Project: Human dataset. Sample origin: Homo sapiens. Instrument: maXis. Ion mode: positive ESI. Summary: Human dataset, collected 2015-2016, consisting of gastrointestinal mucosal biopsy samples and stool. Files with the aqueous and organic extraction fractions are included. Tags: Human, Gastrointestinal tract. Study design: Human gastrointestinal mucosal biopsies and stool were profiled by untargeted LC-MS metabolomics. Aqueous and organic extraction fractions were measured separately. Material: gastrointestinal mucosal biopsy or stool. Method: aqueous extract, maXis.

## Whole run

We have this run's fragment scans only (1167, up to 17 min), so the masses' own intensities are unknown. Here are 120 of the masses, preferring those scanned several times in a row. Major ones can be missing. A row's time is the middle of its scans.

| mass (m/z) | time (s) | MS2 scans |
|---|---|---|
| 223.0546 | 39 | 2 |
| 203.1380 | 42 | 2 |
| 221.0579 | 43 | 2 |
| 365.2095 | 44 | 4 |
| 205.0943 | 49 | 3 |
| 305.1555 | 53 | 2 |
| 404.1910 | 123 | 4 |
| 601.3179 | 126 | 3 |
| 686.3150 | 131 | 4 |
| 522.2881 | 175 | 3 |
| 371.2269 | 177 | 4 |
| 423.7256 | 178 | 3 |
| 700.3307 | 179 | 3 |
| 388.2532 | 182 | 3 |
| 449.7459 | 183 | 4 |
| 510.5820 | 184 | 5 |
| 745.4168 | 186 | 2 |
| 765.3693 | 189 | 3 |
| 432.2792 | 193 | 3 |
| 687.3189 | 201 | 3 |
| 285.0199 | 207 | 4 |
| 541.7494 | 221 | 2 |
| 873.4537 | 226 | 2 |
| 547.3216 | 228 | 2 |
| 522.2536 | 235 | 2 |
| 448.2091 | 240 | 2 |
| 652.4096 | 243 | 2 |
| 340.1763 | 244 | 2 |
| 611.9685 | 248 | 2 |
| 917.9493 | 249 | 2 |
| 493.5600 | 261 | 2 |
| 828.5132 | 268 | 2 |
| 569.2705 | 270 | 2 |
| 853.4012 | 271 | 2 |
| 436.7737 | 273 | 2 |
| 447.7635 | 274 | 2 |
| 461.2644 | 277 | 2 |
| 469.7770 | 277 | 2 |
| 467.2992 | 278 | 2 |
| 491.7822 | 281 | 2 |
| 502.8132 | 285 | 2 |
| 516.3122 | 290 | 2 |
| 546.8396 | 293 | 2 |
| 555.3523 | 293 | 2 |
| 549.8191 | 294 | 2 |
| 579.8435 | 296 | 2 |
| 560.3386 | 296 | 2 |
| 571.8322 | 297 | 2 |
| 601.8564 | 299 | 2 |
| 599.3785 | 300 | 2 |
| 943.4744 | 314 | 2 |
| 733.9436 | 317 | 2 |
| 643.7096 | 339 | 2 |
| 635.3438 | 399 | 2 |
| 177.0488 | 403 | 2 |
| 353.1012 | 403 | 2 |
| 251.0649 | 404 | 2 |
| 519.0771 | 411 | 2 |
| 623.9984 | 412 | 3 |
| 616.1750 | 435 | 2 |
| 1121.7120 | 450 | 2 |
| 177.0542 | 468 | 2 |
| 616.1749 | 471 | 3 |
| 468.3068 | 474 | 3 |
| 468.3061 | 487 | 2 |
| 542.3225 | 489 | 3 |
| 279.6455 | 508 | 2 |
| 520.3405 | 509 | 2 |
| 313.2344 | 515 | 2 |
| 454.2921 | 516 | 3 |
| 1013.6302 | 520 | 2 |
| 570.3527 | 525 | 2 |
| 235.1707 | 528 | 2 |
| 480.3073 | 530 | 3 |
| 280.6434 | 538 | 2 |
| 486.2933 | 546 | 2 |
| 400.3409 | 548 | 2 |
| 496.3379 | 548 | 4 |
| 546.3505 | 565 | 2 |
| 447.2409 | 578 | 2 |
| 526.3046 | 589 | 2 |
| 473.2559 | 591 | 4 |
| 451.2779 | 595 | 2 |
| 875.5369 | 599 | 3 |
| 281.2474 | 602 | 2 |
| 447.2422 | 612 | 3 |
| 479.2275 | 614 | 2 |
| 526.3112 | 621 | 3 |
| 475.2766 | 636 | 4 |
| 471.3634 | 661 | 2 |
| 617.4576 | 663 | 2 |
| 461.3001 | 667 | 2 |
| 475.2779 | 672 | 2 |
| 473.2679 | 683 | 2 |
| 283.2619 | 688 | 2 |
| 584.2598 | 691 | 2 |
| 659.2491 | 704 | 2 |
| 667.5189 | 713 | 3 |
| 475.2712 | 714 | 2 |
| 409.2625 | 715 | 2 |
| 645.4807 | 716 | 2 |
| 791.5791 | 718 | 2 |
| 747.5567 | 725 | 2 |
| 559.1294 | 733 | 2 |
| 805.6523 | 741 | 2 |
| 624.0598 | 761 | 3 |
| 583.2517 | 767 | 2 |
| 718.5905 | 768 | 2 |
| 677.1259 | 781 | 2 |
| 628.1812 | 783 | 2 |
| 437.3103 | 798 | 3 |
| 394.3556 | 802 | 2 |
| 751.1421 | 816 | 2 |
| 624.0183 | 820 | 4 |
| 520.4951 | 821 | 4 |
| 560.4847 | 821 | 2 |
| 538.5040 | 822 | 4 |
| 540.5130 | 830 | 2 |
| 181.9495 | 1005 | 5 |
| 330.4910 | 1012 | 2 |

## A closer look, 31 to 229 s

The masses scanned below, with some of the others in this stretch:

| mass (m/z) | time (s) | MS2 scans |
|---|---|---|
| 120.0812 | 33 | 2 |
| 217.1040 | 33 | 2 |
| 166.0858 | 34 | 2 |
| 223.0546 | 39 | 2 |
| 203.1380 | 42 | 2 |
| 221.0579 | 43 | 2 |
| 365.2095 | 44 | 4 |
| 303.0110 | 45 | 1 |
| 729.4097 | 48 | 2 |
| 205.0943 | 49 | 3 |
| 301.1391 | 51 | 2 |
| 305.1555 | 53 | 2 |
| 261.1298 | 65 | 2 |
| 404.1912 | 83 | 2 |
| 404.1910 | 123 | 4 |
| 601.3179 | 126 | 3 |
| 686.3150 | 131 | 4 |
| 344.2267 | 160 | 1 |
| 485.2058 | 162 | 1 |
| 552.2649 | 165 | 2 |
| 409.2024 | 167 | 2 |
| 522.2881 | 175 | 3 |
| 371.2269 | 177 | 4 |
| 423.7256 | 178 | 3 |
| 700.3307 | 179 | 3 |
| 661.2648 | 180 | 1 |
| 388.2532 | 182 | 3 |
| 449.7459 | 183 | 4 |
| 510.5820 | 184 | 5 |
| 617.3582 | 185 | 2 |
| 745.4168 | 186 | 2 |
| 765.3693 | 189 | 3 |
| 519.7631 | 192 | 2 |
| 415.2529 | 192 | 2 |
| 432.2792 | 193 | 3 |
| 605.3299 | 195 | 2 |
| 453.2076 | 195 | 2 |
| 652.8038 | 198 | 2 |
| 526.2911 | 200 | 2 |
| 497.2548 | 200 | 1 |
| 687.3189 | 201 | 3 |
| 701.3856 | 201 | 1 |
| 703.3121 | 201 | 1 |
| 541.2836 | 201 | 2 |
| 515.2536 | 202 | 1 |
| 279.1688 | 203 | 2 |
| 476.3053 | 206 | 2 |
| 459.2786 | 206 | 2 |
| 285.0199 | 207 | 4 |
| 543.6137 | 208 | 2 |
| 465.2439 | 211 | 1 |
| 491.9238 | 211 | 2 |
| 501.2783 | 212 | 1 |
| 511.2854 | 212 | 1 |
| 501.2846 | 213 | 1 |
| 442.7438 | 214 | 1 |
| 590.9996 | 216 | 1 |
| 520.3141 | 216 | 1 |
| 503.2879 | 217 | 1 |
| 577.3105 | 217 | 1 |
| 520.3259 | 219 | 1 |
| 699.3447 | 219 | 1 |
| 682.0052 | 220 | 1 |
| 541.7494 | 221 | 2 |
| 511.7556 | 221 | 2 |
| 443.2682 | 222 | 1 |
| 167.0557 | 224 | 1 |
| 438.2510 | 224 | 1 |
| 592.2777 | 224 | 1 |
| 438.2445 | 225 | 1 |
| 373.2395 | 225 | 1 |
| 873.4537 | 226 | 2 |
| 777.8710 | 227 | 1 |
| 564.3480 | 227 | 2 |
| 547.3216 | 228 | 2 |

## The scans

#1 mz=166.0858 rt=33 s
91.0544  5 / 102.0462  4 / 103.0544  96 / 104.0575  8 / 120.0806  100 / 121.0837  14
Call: C9H11NO2, seen as [M+H]+; assigned to Phenylalanine, NC(Cc1ccccc1)C(=O)O. Class: Carboxylic acids and derivatives.
Ranked candidates for C9H11NO2 [M+H]+:
- Phenylalanine, NC(Cc1ccccc1)C(=O)O, p=0.93
- something else, p=0.07
Fragment ions:
- 120.0806 = C8H10N+ phenylalanine immonium
- 103.0544 = C8H7+ (loss of CH5NO2)
- 91.0544 = C7H7+ benzyl/tropylium

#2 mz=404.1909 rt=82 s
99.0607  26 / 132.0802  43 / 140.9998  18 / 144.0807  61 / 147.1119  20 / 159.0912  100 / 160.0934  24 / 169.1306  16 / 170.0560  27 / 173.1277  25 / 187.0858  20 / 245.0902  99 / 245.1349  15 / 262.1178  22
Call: Ion formula probably C19H26N5O5+.
Ranked candidates for C19H25N5O5 [M+H]+:
- CC(NC(=O)C(CCC(N)=O)NC(=O)C(N)Cc1c[nH]c2ccccc12)C(=O)O, p=0.04
- CC(NC(=O)C(N)Cc1c[nH]c2ccccc12)C(=O)NC(CCC(N)=O)C(=O)O, p=0.04
- CC(NC(=O)C(N)Cc1c[nH]c2ccccc12)C(=O)NC(C)C(=O)NCC(=O)O (in silico), p=0.04
- something else, p=0.88
Fragment ions:
- 262.1178 = C13H16N3O3+
- 187.0858 = C11H11N2O+
- 173.1277 = C8H17N2O2+
- 170.0560 = C6H8N3O3+
- 159.0912 = C10H11N2+
- 147.1119 = C6H15N2O2+
- 144.0807 = C10H10N+
- 132.0802 = C9H10N+

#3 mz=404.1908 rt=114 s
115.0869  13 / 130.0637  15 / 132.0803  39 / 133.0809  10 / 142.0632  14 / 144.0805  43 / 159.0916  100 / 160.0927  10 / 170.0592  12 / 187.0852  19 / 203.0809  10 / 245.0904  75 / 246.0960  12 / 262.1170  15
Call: Ion C19H26N5O5+, likely [M+H]+ of C19H25N5O5; structure open. Class: Polypeptides.
Ranked candidates for C19H25N5O5 [M+H]+:
- CC(N)C(=O)NC(C)C(=O)NC(Cc1c[nH]c2ccccc12)C(=O)NCC(=O)O (in silico), p=0.22
- something else, p=0.78
Fragment ions:
- 262.1170 = C13H16N3O3+
- 203.0809 = C11H11N2O2+
- 170.0592 = C11H8NO+
- 159.0916 = C10H11N2+
- 144.0805 = C10H10N+
- 132.0803 = C9H10N+
- 115.0869 = C5H11N2O+

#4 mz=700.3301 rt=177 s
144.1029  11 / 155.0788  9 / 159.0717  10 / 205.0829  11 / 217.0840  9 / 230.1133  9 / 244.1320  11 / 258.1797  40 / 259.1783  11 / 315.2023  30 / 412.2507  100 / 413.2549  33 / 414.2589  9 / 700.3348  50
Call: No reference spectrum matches. No confident formula. By mass alone: 144.1029 C7H14NO2+.

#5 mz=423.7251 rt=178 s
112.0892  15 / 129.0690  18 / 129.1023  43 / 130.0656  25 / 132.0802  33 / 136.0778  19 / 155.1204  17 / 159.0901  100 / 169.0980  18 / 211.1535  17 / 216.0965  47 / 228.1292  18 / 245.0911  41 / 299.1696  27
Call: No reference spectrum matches. No confident formula. By mass alone: 130.0656 C9H8N+.

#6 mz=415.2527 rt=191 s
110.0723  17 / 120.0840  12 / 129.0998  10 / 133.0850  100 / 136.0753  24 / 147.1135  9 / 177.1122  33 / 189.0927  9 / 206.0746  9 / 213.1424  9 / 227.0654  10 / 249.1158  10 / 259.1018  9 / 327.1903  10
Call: Tentatively Nonaethylene glycol, OCCOCCOCCOCCOCCOCCOCCOCCOCCO (C18H38O10, [M+H]+). This scan alone may not settle the call.
Ranked candidates for C18H38O10 [M+H]+:
- Nonaethylene glycol, OCCOCCOCCOCCOCCOCCOCCOCCOCCO, p=0.69
- COCOCOCCCOCOCCCOCOCCCOCCOCCO, p=0.05
- something else, p=0.26
Fragment ions:
- 259.1018 = C8H19O9+
- 177.1122 = C8H17O4+
- 133.0850 = C6H13O3+

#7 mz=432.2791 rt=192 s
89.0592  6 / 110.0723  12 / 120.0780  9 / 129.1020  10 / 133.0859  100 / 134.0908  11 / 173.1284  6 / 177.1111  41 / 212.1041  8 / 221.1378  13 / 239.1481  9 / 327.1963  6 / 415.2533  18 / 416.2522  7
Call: Comes out with scan 6, and the two masses fit one molecule, C18H38O10, as [M+H]+ there and [M+NH4]+ here. That would make the ion C18H42NO10+.
Fragment ions:
- 415.2533 = C18H39O10+ (loss of NH3)
- 239.1481 = C10H23O6+
- 221.1378 = C10H21O5+
- 177.1111 = C8H17O4+
- 133.0859 = C6H13O3+
- 89.0592 = C4H9O2+

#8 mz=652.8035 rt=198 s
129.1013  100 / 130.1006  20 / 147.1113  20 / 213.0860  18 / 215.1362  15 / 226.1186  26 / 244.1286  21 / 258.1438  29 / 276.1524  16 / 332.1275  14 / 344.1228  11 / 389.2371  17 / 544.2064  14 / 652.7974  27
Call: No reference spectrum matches. No confident formula.

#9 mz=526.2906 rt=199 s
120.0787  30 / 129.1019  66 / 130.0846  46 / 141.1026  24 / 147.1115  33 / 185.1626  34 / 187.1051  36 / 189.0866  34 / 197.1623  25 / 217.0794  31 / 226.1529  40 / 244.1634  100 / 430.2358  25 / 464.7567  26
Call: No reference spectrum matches. No confident formula. By mass alone: 147.1115 C6H15N2O2+.

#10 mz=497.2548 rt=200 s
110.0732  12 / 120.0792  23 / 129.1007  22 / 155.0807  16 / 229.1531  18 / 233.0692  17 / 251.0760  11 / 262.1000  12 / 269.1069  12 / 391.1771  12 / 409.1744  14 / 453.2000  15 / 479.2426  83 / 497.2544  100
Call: Level 4: C23H29FN10O2 | [M+H]+.
Fragment ions:
- 497.2544 = C23H30FN10O2+ precursor
- 479.2426 = C23H28FN10O+ (loss of H2O)
- 262.1000 = C13H13FN3O2+
- 155.0807 = C7H11N2O2+

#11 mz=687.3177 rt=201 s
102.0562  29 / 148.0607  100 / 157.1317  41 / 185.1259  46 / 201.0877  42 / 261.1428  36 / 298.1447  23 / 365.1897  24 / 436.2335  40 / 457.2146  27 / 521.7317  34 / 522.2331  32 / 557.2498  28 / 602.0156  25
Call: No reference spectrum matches. No confident formula. By mass alone: 102.0562 C4H8NO2+.

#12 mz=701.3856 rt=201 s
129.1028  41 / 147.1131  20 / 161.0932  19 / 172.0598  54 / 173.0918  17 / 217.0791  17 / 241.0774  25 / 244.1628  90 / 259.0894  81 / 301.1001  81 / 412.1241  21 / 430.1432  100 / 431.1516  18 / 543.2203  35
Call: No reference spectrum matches. No confident formula. By mass alone: 129.1028 C6H13N2O+.

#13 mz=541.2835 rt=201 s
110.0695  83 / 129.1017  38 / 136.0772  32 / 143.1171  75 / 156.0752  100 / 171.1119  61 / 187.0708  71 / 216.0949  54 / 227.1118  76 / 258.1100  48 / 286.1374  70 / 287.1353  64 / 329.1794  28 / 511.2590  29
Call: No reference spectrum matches. No confident formula.

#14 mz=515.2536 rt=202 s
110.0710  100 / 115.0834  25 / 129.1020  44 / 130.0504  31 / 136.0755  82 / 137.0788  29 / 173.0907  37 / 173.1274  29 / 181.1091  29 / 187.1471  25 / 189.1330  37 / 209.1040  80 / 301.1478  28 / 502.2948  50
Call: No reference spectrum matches. No confident formula. By mass alone: 130.0504 C5H8NO3+.

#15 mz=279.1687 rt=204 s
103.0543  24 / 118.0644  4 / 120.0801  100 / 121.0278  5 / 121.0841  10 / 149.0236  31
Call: Ion C15H23N2O3+, likely [M+H]+ of C15H22N2O3; structure open. Class: Carboxylic acids and derivatives. This scan alone may not settle the call.
Fragment ions:
- 149.0236 = C8H5O3+
- 121.0278 = C7H5O2+
- 120.0801 = C8H10N+
- 118.0644 = C8H8N+
- 103.0543 = C8H7+

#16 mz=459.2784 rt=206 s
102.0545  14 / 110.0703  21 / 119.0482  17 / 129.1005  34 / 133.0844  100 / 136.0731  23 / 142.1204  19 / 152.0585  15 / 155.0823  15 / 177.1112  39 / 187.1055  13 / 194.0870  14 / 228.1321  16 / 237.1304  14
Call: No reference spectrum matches. No confident formula. By mass alone: 102.0545 C4H8NO2+.

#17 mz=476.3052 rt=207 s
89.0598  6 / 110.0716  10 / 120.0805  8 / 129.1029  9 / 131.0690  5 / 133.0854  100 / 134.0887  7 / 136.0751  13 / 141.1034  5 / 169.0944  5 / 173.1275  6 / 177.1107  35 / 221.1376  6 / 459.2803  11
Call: [M+NH4]+ of C20H42O11, probably decaethylene glycol, OCCOCCOCCOCCOCCOCCOCCOCCOCCOCCO.
Ranked candidates for C20H42O11 [M+NH4]+:
- decaethylene glycol, OCCOCCOCCOCCOCCOCCOCCOCCOCCOCCO, p=0.85
- something else, p=0.15
Fragment ions:
- 459.2803 = C20H43O11+ (loss of NH3)
- 221.1376 = C10H21O5+ (*CCOCCOCCOCCOCCO)
- 177.1107 = C8H17O4+ (*CCOCCOCCOCCO)
- 133.0854 = C6H13O3+ (*CCOCCOCCO)
- 131.0690 = C6H11O3+
- 89.0598 = C4H9O2+ (*CCOCCO)

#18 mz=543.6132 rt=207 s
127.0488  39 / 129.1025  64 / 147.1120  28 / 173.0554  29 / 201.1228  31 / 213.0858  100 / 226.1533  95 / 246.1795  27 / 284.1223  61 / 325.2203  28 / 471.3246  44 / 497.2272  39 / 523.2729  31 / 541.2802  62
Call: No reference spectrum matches. No confident formula. By mass alone: 147.1120 C6H15N2O2+.

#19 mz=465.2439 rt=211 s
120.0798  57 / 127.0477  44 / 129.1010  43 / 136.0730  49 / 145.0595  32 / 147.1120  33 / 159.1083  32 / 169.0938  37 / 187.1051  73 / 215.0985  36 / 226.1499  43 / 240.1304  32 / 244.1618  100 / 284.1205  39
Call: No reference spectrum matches. No confident formula. By mass alone: 147.1120 C6H15N2O2+, 145.0595 C5H9N2O3+.

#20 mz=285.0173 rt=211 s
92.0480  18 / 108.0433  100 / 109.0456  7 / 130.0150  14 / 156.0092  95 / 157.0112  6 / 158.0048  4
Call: Tentatively Sulfachloropyridazine, Nc1ccc(S(=O)(=O)Nc2ccc(Cl)nn2)cc1 (C10H9ClN4O2S, [M+H]+). Class: Benzene and substituted derivatives.
Ranked candidates for C10H9ClN4O2S [M+H]+:
- Sulfachloropyridazine, Nc1ccc(S(=O)(=O)Nc2ccc(Cl)nn2)cc1, p=0.65
- Sulfaclozine, Nc1ccc(S(=O)(=O)Nc2cncc(Cl)n2)cc1, p=0.05
- something else, p=0.30

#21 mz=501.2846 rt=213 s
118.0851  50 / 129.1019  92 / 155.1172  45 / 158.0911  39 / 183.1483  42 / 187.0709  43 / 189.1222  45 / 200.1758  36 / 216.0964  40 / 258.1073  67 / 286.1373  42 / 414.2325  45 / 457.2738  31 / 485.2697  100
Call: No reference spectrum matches. No confident formula. By mass alone: 118.0851 C5H12NO2+.

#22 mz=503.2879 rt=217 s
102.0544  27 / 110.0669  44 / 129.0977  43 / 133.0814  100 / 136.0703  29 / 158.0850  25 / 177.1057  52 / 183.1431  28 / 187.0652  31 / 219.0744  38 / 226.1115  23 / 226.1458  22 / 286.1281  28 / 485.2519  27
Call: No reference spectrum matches. No confident formula. By mass alone: 102.0544 C4H8NO2+.

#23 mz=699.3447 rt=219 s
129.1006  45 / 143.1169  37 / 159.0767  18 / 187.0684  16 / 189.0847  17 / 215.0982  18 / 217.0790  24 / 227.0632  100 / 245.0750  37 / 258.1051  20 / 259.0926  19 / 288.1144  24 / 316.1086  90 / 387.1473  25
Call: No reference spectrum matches. No confident formula.

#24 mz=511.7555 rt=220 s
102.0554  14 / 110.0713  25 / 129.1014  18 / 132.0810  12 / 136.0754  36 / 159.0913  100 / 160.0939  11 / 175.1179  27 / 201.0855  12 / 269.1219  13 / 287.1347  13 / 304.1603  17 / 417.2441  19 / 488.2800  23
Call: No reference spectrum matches. No confident formula. By mass alone: 159.0913 C10H11N2+, 132.0810 C9H10N+, 102.0554 C4H8NO2+.

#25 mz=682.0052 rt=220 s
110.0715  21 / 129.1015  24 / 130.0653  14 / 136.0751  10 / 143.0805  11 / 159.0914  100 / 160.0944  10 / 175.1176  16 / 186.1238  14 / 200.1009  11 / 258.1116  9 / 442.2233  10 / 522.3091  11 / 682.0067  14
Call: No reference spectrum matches. No confident formula. By mass alone: 159.0914 C10H11N2+, 130.0653 C9H8N+.

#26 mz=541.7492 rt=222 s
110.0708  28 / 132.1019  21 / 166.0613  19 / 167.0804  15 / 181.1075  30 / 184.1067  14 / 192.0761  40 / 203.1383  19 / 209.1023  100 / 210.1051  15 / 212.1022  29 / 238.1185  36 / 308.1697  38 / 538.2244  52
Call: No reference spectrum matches. No confident formula.

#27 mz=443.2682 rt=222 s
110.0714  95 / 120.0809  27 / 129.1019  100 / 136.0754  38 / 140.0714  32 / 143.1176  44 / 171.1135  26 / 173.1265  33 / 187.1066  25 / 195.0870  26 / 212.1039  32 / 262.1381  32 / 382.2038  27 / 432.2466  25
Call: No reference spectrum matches. No confident formula. By mass alone: 140.0714 C7H10NO2+, 120.0809 C8H10N+.

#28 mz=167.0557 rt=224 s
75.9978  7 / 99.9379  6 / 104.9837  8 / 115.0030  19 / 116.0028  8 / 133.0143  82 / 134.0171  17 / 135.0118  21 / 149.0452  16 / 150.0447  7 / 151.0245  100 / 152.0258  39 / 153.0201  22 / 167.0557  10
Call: Ion formula probably C5H11O6+. This scan alone may not settle the call.
Ranked candidates for C5H10O6 [M+H]+:
- Xylonic acid, O=C(O)C(O)C(O)C(O)CO, p=0.19
- Xylan,Birch, OC1OC(O)C(O)C(O)C1O, p=0.03
- something else, p=0.78
Fragment ions:
- 167.0557 = C5H11O6+ precursor
- 151.0245 = C4H7O6+ (loss of CH4)
- 149.0452 = C5H9O5+ (loss of H2O)
- 133.0143 = C4H5O5+
- 115.0030 = C4H3O4+

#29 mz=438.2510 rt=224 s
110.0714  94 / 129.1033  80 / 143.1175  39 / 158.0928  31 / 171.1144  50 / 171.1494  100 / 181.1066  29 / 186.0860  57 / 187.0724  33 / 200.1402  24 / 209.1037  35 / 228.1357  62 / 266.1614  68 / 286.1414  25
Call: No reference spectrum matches. No confident formula. By mass alone: 129.1033 C6H13N2O+.

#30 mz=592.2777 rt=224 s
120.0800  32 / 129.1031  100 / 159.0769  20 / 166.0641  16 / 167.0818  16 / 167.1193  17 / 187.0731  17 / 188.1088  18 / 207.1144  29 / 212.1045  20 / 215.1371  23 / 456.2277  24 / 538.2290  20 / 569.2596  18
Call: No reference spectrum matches. No confident formula. By mass alone: 129.1031 C6H13N2O+.

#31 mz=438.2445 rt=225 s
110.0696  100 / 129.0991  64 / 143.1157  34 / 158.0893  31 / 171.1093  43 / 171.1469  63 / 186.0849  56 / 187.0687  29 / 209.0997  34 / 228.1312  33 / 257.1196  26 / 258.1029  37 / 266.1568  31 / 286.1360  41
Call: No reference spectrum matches. No confident formula.

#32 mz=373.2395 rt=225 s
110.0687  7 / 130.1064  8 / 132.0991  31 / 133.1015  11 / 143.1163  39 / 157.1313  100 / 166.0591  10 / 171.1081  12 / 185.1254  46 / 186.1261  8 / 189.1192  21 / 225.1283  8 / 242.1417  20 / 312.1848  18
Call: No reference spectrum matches. No confident formula.

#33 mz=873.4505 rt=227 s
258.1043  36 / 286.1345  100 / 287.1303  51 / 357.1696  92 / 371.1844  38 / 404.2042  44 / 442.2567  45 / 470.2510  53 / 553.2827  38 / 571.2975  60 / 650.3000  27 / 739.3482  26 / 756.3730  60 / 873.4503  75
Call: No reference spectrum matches. No confident formula.

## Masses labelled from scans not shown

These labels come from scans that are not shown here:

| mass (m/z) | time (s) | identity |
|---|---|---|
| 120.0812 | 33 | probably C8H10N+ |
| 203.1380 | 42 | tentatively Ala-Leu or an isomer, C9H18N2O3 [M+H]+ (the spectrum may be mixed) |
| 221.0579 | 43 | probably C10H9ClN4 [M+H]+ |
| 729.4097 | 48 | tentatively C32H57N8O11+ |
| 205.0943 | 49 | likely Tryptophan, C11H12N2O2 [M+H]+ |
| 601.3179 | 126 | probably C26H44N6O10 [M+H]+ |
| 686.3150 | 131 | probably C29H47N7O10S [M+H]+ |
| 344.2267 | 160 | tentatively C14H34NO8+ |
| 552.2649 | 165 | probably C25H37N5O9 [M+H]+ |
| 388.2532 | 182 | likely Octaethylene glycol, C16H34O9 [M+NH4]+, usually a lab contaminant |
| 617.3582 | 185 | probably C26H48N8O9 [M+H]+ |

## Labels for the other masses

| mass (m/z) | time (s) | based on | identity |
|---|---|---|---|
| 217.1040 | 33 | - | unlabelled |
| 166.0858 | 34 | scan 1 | Phenylalanine, C9H11NO2 [M+H]+ |
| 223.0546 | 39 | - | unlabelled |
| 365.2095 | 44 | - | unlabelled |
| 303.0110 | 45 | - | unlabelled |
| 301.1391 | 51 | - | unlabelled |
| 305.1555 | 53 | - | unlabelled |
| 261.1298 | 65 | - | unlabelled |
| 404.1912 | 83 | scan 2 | tentatively C19H26N5O5+ |
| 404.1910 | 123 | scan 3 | probably C19H25N5O5 [M+H]+ |
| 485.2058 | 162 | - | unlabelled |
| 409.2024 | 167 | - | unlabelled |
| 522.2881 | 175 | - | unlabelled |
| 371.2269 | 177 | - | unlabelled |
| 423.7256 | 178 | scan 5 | unlabelled |
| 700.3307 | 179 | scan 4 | unlabelled |
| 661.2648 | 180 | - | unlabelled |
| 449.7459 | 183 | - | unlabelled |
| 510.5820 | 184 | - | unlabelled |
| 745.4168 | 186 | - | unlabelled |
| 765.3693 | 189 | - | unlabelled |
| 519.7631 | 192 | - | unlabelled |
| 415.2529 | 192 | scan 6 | tentatively Nonaethylene glycol, C18H38O10 [M+H]+, usually a lab contaminant |
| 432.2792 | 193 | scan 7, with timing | probably [M+NH4]+ of the molecule that gives 415.2529 (tentatively Nonaethylene glycol), usually a lab contaminant |
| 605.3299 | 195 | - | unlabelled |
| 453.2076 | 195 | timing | probably [M+K]+ of the molecule that gives 415.2529 (tentatively Nonaethylene glycol), usually a lab contaminant |
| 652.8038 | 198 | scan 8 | unlabelled |
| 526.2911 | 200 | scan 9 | unlabelled |
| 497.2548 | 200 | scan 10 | probably C23H29FN10O2 [M+H]+ |
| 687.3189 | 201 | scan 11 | unlabelled |
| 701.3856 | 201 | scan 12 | unlabelled |
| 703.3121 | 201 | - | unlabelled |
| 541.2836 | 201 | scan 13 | unlabelled |
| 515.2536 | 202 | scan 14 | unlabelled |
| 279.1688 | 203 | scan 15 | probably C15H22N2O3 [M+H]+ |
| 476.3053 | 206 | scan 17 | likely decaethylene glycol, C20H42O11 [M+NH4]+, usually a lab contaminant |
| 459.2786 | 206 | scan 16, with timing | probably [M+H]+ of the molecule that gives 476.3053 (likely decaethylene glycol), usually a lab contaminant |
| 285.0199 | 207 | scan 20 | tentatively Sulfachloropyridazine, C10H9ClN4O2S [M+H]+, often an added standard |
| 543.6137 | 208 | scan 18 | unlabelled |
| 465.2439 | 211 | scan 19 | unlabelled |
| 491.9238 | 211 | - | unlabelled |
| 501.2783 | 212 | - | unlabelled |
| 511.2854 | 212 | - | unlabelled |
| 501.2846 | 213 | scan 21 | unlabelled |
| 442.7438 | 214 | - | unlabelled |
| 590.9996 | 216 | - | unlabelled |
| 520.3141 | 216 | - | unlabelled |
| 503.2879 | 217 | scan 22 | unlabelled |
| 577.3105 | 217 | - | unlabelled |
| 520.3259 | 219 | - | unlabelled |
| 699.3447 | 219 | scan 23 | unlabelled |
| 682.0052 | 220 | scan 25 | unlabelled |
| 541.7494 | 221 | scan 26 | unlabelled |
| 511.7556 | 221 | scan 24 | unlabelled |
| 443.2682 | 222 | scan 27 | unlabelled |
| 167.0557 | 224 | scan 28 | tentatively C5H11O6+ |
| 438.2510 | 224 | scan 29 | unlabelled |
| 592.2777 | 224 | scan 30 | unlabelled |
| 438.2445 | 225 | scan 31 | unlabelled |
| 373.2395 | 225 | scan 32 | unlabelled |
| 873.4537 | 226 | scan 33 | unlabelled |
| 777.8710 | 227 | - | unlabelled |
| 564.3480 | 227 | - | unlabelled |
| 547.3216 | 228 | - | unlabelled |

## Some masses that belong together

- At 192 s, 3 masses probably come from one molecule, tentatively Nonaethylene glycol (C18H38O10), usually a lab contaminant: 415.2529 [M+H]+, 432.2792 [M+NH4]+ and 453.2076 [M+K]+.
- At 206 s, 2 masses probably come from one molecule, likely decaethylene glycol (C20H42O11), usually a lab contaminant: 476.3053 [M+NH4]+ and 459.2786 [M+H]+.